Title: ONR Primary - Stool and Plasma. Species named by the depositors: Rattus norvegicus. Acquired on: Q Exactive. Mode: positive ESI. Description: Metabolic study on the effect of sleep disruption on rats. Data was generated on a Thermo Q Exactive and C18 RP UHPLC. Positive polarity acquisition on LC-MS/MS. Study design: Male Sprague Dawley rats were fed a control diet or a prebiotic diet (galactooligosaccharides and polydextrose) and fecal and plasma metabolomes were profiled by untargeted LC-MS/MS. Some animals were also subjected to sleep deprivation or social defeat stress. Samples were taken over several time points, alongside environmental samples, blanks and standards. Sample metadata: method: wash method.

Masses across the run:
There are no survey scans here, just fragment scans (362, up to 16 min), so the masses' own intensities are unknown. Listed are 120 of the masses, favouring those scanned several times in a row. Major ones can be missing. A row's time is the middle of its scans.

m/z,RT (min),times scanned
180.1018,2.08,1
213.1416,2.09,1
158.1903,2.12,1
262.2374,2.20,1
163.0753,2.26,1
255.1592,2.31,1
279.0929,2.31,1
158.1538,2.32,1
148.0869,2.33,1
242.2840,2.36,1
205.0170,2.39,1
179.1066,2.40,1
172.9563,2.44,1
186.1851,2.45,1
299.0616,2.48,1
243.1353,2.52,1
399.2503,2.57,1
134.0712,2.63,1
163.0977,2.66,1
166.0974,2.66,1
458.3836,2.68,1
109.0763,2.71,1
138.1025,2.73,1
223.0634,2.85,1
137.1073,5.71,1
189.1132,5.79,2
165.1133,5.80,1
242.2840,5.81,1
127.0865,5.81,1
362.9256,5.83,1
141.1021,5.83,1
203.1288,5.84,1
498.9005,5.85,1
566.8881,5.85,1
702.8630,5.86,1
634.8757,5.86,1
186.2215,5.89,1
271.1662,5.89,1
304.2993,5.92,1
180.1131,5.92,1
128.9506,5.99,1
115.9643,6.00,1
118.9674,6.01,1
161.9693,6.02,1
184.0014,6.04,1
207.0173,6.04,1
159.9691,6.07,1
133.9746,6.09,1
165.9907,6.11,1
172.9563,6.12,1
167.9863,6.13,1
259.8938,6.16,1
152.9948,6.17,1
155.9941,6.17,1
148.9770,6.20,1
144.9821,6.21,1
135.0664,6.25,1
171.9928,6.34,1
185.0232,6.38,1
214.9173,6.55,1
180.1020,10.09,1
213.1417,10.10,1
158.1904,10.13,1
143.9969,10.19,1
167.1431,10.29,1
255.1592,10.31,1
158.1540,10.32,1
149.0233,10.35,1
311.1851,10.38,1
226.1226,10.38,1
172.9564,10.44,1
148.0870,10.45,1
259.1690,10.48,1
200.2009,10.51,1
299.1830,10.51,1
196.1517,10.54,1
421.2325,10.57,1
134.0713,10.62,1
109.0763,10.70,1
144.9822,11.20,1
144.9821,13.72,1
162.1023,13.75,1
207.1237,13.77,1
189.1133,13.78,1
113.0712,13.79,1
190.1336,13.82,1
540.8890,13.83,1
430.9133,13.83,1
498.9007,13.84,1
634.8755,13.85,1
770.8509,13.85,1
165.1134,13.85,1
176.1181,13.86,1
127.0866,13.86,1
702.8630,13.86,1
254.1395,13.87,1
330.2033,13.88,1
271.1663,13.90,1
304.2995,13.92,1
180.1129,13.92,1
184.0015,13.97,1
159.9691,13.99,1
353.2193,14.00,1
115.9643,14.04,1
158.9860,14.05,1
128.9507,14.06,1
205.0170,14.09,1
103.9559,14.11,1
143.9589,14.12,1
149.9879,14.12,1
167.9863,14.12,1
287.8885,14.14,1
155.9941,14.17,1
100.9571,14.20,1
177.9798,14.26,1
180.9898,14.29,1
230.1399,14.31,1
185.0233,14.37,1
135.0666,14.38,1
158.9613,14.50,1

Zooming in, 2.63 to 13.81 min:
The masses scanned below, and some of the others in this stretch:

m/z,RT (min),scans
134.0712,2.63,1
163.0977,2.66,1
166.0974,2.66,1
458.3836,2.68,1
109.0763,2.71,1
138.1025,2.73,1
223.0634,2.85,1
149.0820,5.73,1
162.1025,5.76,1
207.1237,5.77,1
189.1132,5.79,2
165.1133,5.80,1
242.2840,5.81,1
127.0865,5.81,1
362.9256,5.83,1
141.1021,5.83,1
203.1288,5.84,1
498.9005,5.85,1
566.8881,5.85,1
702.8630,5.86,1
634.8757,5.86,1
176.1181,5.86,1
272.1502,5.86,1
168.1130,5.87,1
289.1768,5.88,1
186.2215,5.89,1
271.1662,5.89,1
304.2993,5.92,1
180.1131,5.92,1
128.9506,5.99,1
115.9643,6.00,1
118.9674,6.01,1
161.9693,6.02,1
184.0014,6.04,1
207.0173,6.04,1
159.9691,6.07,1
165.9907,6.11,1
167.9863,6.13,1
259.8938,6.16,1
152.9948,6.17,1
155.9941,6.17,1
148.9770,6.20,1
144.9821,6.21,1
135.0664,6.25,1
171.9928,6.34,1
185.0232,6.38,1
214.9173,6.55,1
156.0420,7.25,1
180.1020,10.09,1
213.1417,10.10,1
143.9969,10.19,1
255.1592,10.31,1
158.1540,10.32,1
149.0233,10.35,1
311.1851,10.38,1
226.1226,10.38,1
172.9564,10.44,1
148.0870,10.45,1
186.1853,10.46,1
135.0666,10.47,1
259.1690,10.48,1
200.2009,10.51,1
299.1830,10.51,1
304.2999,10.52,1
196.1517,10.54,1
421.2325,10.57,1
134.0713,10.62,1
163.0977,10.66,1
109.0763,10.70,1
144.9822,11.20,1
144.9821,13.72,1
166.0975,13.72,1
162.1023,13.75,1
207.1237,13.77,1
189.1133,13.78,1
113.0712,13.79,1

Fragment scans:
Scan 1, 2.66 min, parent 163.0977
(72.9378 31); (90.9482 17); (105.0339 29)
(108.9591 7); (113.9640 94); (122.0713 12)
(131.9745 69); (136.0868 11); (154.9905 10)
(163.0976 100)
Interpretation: Best ion formula, uncertain: C8H11N4+. The call may need more than this one scan. Some main peaks are unassigned, so the spectrum may be mixed.

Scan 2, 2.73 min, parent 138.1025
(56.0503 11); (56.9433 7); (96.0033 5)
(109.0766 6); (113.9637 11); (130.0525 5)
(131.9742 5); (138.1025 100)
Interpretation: C7H12N3+; most likely C7H11N3 as [M+H]+. No structure assigned.

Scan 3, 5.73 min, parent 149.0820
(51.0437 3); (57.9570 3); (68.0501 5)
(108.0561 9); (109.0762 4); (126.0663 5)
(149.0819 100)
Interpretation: Ion formula C7H9N4+; adduct and structure open.
Peak formulas, by exact mass:
  149.0819: C7H9N4+ precursor
  109.0762: C6H9N2+ loss of CN2
  108.0561: C5H6N3+ loss of C2H3N
  68.0501: C4H6N+ loss of C3H3N3

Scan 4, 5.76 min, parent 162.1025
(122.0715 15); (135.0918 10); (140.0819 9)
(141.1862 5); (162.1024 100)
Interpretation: C9H12N3+; most likely C9H11N3 as [M+H]+. No structure assigned.
Peak formulas, by exact mass:
  162.1024: C9H12N3+ precursor
  135.0918: C8H11N2+ loss of HCN
  122.0715: C6H8N3+ loss of C3H4

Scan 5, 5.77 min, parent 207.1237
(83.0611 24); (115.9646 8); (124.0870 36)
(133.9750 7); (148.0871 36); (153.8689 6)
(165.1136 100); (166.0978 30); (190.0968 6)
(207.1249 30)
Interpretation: C10H15N4O+; most likely C10H14N4O as [M+H]+. No structure assigned.
Peak formulas, by exact mass:
  207.1249: C10H15N4O+ precursor
  166.0978: C8H12N3O+ loss of C2H3N
  165.1136: C8H13N4+ loss of C2H2O
  148.0871: C8H10N3+ loss of C2H5NO
  124.0870: C6H10N3+ loss of C4H5NO
  83.0611: C4H7N2+ loss of C6H8N2O

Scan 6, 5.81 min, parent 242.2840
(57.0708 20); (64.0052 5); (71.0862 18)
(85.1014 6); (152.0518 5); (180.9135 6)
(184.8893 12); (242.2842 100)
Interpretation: Ion formula C16H36N+; adduct and structure open. Class: Organonitrogen compounds.
Peak formulas, by exact mass:
  242.2842: C16H36N+ precursor
  85.1014: C6H13+ loss of C10H23N
  71.0862: C5H11+ loss of C11H25N
  57.0708: C4H9+ loss of C12H27N

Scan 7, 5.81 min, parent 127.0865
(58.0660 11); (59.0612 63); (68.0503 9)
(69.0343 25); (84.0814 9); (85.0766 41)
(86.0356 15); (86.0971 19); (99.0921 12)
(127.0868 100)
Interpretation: C6H11N2O+; most likely C6H10N2O as [M+H]+. No structure assigned.
Peak formulas, by exact mass:
  127.0868: C6H11N2O+ precursor
  99.0921: C5H11N2+ loss of CO
  85.0766: C4H9N2+ loss of C2H2O
  84.0814: C5H10N+ loss of HNCO
  69.0343: C4H5O+ loss of C2H6N2
  68.0503: C4H6N+ loss of C2H5NO
  59.0612: C2H7N2+ loss of C4H4O
  58.0660: C3H8N+ loss of C3H3NO
Ranked candidates for C6H10N2O [M+H]+:
  2,4-dimethyl-4,5-dihydro-1H-pyrimidin-6-one, CC1=NC(C)CC(=O)N1 (0.13)
  2-methyl-1,4,5,6-tetrahydro-1,3-diazepin-7-one, CC1=NCCCC(=O)N1 (0.06)
  other (0.81)

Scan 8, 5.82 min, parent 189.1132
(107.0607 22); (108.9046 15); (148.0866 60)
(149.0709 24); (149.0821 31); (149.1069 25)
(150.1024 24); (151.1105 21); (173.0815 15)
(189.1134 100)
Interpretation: Best ion formula, uncertain: C10H13N4+.
Peak formulas, by exact mass:
  189.1134: C10H13N4+ precursor
  150.1024: C8H12N3+ loss of C2HN
  149.1069: C9H13N2+ loss of CN2
  149.0821: C7H9N4+ loss of C3H4
  148.0866: C8H10N3+ loss of C2H3N
  107.0607: C6H7N2+ loss of C4H6N2

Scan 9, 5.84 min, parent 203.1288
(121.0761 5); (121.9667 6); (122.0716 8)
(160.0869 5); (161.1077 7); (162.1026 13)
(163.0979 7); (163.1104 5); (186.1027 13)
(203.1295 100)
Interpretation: Ion formula C11H15N4+; adduct and structure open.
Peak formulas, by exact mass:
  203.1295: C11H15N4+ precursor
  186.1027: C11H12N3+ loss of NH3
  163.1104: C9H13N3+•
  163.0979: C8H11N4+ loss of C3H4
  162.1026: C9H12N3+ loss of C2H3N
  161.1077: C10H13N2+ loss of CH2N2
  160.0869: C9H10N3+ loss of C2H5N
  122.0716: C6H8N3+ loss of C5H7N
  121.0761: C7H9N2+ loss of C4H6N2

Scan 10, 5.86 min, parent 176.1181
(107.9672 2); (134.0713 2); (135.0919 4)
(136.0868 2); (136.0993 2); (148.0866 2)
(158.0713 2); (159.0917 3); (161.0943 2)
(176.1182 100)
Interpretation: Ion formula C10H14N3+; adduct and structure open.
Peak formulas, by exact mass:
  176.1182: C10H14N3+ precursor
  161.0943: C9H11N3+•
  159.0917: C10H11N2+ loss of NH3
  148.0866: C8H10N3+ loss of C2H4
  136.0993: C8H12N2+•
  136.0868: C7H10N3+ loss of C3H4
  135.0919: C8H11N2+ loss of C2H3N
  134.0713: C7H8N3+ loss of C3H6

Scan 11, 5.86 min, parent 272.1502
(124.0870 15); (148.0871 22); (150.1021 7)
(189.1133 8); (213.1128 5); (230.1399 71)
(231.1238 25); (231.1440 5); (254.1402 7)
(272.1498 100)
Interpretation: Ion formula C14H18N5O+; adduct and structure open. This ion alone may not settle the call.
Peak formulas, by exact mass:
  272.1498: C14H18N5O+ precursor
  254.1402: C14H16N5+ loss of H2O
  231.1238: C12H15N4O+ loss of C2H3N
  230.1399: C12H16N5+ loss of C2H2O
  189.1133: C10H13N4+ loss of C4H5NO
  150.1021: C8H12N3+ loss of C6H6N2O
  148.0871: C8H10N3+ loss of C6H8N2O
  124.0870: C6H10N3+ loss of C8H8N2O

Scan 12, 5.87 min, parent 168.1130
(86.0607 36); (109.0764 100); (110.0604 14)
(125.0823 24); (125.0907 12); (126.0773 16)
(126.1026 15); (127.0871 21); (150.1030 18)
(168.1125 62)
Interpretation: C8H14N3O+; most likely C8H13N3O as [M+H]+. No structure assigned.
Peak formulas, by exact mass:
  168.1125: C8H14N3O+ precursor
  150.1030: C8H12N3+ loss of H2O
  127.0871: C6H11N2O+ loss of C2H3N
  126.1026: C6H12N3+ loss of C2H2O
  110.0604: C6H8NO+ loss of C2H6N2
  109.0764: C6H9N2+ loss of C2H5NO
  86.0607: C4H8NO+ loss of C4H6N2

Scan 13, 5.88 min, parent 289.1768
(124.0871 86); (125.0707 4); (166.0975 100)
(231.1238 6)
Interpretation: C14H21N6O+; most likely C14H20N6O as [M+H]+. No structure assigned.
Peak formulas, by exact mass:
  231.1238: C12H15N4O+ loss of C2H6N2
  166.0975: C8H12N3O+ loss of C6H9N3
  125.0707: C6H9N2O+ loss of C8H12N4
  124.0871: C6H10N3+ loss of C8H11N3O

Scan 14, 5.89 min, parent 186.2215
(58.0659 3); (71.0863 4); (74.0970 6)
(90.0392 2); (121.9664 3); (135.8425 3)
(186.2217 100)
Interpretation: Ion formula C12H28N+; adduct and structure open. Class: Organonitrogen compounds.
Peak formulas, by exact mass:
  186.2217: C12H28N+ precursor
  74.0970: C4H12N+ loss of C8H16
  71.0863: C5H11+ loss of C7H17N
  58.0659: C3H8N+ loss of C9H20

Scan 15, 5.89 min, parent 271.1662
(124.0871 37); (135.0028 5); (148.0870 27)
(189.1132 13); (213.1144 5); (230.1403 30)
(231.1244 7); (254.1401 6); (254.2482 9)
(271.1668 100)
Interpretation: Ion formula C14H19N6+; adduct and structure open. This ion alone may not settle the call.
Peak formulas, by exact mass:
  271.1668: C14H19N6+ precursor
  254.1401: C14H16N5+ loss of NH3
  230.1403: C12H16N5+ loss of C2H3N
  213.1144: C12H13N4+ loss of C2H6N2
  189.1132: C10H13N4+ loss of C4H6N2
  148.0870: C8H10N3+ loss of C6H9N3
  124.0871: C6H10N3+ loss of C8H9N3

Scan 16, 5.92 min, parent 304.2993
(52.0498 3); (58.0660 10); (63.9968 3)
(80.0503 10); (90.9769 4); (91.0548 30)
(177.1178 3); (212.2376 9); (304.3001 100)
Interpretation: Benzododecinium, CCCCCCCCCCCC[N+](C)(C)Cc1ccccc1 or a close isomer (C21H38N, [M]+). Class: Benzene and substituted derivatives.
Peak formulas, by exact mass:
  304.3001: C21H38N+ precursor
  212.2376: C14H30N+ loss of C7H8
  91.0548: C7H7+
  80.0503: C5H6N+
  58.0660: C3H8N+
Ranked candidates for C21H38N [M]+:
  Benzododecinium, CCCCCCCCCCCC[N+](C)(C)Cc1ccccc1 (0.47)
  other (0.53)

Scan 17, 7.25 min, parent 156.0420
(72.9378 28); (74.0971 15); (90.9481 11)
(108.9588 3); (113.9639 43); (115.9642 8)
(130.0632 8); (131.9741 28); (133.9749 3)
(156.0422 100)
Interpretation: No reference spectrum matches. No confident formula.

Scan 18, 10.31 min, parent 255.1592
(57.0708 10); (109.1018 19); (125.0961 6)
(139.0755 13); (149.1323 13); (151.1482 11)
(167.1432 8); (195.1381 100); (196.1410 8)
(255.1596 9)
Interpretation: Ion formula C14H23O4+; adduct and structure open.
Peak formulas, by exact mass:
  255.1596: C14H23O4+ precursor
  195.1381: C12H19O2+ loss of C2H4O2
  167.1432: C11H19O+ loss of C3H4O3
  151.1482: C11H19+ loss of C3H4O4
  149.1323: C11H17+ loss of C3H6O4
  139.0755: C8H11O2+ loss of C6H12O2
  125.0961: C8H13O+ loss of C6H10O3
  109.1018: C8H13+ loss of C6H10O4
  57.0708: C4H9+ loss of C10H14O4

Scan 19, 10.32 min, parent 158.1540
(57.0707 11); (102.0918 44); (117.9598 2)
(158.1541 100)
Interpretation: C9H20NO+; most likely C9H19NO as [M+H]+. No structure assigned.
Peak formulas, by exact mass:
  158.1541: C9H20NO+ precursor
  102.0918: C5H12NO+ loss of C4H8
  57.0707: C4H9+ loss of C5H11NO

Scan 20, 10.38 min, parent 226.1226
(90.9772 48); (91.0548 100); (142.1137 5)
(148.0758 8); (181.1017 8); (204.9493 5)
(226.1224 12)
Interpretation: Ion formula C15H16NO+; adduct and structure open.
Peak formulas, by exact mass:
  226.1224: C15H16NO+ precursor
  181.1017: C14H13+ loss of CH3NO
  148.0758: C9H10NO+ loss of C6H6
  91.0548: C7H7+ loss of C8H9NO

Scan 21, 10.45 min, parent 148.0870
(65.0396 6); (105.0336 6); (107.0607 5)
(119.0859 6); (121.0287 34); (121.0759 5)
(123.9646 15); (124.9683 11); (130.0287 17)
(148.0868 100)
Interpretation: Best ion formula, uncertain: C8H10N3+. This ion alone may not settle the call.

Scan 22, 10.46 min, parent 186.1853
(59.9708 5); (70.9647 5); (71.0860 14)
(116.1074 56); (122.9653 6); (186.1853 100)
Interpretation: C11H24NO+; most likely C11H23NO as [M+H]+. No structure assigned.
Peak formulas, by exact mass:
  186.1853: C11H24NO+ precursor
  116.1074: C6H14NO+ loss of C5H10
  71.0860: C5H11+ loss of C6H13NO

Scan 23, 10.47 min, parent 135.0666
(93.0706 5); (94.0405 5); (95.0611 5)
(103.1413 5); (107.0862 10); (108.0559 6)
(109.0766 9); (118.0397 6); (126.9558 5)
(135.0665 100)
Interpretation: Ion formula C6H7N4+; adduct and structure open.

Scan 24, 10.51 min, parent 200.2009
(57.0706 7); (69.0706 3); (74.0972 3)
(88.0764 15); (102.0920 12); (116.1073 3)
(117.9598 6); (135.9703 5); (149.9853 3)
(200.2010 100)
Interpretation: C12H26NO+; most likely C12H25NO as [M+H]+. No structure assigned. Class: Fatty Acyls.
Peak formulas, by exact mass:
  200.2010: C12H26NO+ precursor
  116.1073: C6H14NO+ loss of C6H12
  102.0920: C5H12NO+ loss of C7H14
  88.0764: C4H10NO+ loss of C8H16
  74.0972: C4H12N+ loss of C8H14O
  69.0706: C5H9+ loss of C7H17NO
  57.0706: C4H9+ loss of C8H17NO
Ranked candidates for C12H25NO [M+H]+:
  Dodecanamide, CCCCCCCCCCCC(N)=O (0.20)
  N,N-Dimethyldecanamide, CCCCCCCCCC(=O)N(C)C (0.06)
  other (0.74)

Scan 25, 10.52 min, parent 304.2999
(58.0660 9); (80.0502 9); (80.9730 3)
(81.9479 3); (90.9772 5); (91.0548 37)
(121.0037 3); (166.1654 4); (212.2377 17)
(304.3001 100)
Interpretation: Benzododecinium, CCCCCCCCCCCC[N+](C)(C)Cc1ccccc1 or a close isomer (C21H38N, [M]+). Class: Benzene and substituted derivatives.
Peak formulas, by exact mass:
  304.3001: C21H38N+ precursor
  212.2377: C14H30N+ loss of C7H8
  91.0548: C7H7+
  80.0502: C5H6N+
  58.0660: C3H8N+
Ranked candidates for C21H38N [M]+:
  Benzododecinium, CCCCCCCCCCCC[N+](C)(C)Cc1ccccc1 (0.47)
  other (0.53)

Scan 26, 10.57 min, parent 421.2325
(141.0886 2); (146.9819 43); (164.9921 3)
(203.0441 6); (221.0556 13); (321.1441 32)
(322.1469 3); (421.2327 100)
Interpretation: C18H39NaO7P+; most likely C18H39O7P as [M+Na]+. No structure assigned. Class: Organic phosphoric acids and derivatives.
Peak formulas, by exact mass:
  421.2327: C18H39NaO7P+ precursor
  321.1441: C12H27NaO6P+ loss of C6H12O
  221.0556: C6H15NaO5P+
  203.0441: C6H13NaO4P+
  164.9921: C2H7NaO5P+
  146.9819: C2H5NaO4P+
  141.0886: C6H14NaO2+

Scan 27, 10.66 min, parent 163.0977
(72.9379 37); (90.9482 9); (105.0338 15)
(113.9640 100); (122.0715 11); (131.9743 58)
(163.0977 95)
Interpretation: Best ion formula, uncertain: C8H11N4+. The call may need more than this one scan. Some main peaks are unassigned, so the spectrum may be mixed.

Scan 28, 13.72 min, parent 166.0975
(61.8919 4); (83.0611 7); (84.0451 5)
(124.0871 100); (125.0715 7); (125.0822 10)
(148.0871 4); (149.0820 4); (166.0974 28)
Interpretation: Ion formula C8H12N3O+; adduct and structure open.
Peak formulas, by exact mass:
  166.0974: C8H12N3O+ precursor
  148.0871: C8H10N3+ loss of H2O
  125.0715: C6H9N2O+ loss of C2H3N
  124.0871: C6H10N3+ loss of C2H2O
  84.0451: C4H6NO+ loss of C4H6N2
  83.0611: C4H7N2+ loss of C4H5NO

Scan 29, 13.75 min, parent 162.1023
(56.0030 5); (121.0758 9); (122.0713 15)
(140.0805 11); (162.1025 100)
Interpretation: Ion formula C9H12N3+; adduct and structure open.
Peak formulas, by exact mass:
  162.1025: C9H12N3+ precursor
  122.0713: C6H8N3+ loss of C3H4
  121.0758: C7H9N2+ loss of C2H3N

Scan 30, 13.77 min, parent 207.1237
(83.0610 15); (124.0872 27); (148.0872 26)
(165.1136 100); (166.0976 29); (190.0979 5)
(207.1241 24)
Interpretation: C10H15N4O+; most likely C10H14N4O as [M+H]+. No structure assigned.
Peak formulas, by exact mass:
  207.1241: C10H15N4O+ precursor
  190.0979: C10H12N3O+ loss of NH3
  166.0976: C8H12N3O+ loss of C2H3N
  165.1136: C8H13N4+ loss of C2H2O
  148.0872: C8H10N3+ loss of C2H5NO
  124.0872: C6H10N3+ loss of C4H5NO
  83.0610: C4H7N2+ loss of C6H8N2O

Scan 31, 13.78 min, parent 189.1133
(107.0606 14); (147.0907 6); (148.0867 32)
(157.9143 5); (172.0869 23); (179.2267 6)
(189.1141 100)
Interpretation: Ion formula C10H13N4+; adduct and structure open.
Peak formulas, by exact mass:
  189.1141: C10H13N4+ precursor
  172.0869: C10H10N3+ loss of NH3
  148.0867: C8H10N3+ loss of C2H3N
  107.0606: C6H7N2+ loss of C4H6N2

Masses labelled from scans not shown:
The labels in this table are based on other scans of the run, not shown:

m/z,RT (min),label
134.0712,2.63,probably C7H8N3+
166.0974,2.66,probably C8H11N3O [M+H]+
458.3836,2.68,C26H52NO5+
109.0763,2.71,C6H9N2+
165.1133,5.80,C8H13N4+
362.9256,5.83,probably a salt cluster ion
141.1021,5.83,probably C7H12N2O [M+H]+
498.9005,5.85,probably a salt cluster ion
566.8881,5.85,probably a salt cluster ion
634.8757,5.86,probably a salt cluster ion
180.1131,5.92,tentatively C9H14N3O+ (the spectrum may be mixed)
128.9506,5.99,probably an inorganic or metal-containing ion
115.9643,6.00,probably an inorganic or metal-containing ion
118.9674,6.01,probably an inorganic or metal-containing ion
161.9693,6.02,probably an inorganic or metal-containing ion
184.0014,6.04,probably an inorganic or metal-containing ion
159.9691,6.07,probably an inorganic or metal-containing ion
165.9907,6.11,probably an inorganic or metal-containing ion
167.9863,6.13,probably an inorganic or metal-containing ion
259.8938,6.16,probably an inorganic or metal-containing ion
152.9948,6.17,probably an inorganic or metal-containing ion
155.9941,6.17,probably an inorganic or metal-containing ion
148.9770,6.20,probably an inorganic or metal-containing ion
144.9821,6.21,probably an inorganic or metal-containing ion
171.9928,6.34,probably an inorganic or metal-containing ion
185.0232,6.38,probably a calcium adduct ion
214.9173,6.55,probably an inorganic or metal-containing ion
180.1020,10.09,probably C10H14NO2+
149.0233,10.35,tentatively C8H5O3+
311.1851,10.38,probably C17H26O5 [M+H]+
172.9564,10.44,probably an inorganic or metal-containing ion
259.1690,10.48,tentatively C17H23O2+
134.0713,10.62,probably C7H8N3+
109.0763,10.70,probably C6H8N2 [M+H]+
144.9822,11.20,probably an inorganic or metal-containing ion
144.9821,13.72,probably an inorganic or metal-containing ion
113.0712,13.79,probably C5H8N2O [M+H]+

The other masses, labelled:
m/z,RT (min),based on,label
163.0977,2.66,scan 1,tentatively C8H11N4+ (the spectrum may be mixed)
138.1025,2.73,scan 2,probably C7H11N3 [M+H]+
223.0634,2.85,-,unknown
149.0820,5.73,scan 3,C7H9N4+
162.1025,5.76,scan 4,probably C9H11N3 [M+H]+
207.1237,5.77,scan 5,probably C10H14N4O [M+H]+
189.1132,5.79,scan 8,tentatively C10H13N4+
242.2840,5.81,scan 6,C16H36N+
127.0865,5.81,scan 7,probably C6H10N2O [M+H]+
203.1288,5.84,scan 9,C11H15N4+
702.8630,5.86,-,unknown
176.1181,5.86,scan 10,C10H14N3+
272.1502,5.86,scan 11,probably C14H18N5O+
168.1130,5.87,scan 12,probably C8H13N3O [M+H]+
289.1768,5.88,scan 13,probably C14H20N6O [M+H]+
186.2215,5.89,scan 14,C12H28N+
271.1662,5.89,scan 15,probably C14H19N6+
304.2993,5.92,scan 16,"Benzododecinium or an isomer, C21H38N [M]+, usually a lab contaminant"
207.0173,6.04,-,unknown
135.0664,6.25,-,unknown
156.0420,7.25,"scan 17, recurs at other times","unknown (perhaps background, or a peak's tail)"
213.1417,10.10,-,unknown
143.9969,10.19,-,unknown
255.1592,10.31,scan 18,C14H23O4+
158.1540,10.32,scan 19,probably C9H19NO [M+H]+
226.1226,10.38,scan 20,C15H16NO+
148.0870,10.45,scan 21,tentatively C8H10N3+
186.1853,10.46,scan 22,probably C11H23NO [M+H]+
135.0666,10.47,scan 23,probably C6H7N4+
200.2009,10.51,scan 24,probably C12H25NO [M+H]+
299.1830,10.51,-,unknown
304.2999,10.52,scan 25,"Benzododecinium or an isomer, C21H38N [M]+, usually a lab contaminant"
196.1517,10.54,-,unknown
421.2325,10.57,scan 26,probably C18H39O7P [M+Na]+
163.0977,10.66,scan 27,tentatively C8H11N4+ (the spectrum may be mixed)
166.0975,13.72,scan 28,C8H12N3O+
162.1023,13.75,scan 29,C9H12N3+
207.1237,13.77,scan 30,probably C10H14N4O [M+H]+
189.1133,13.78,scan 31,C10H13N4+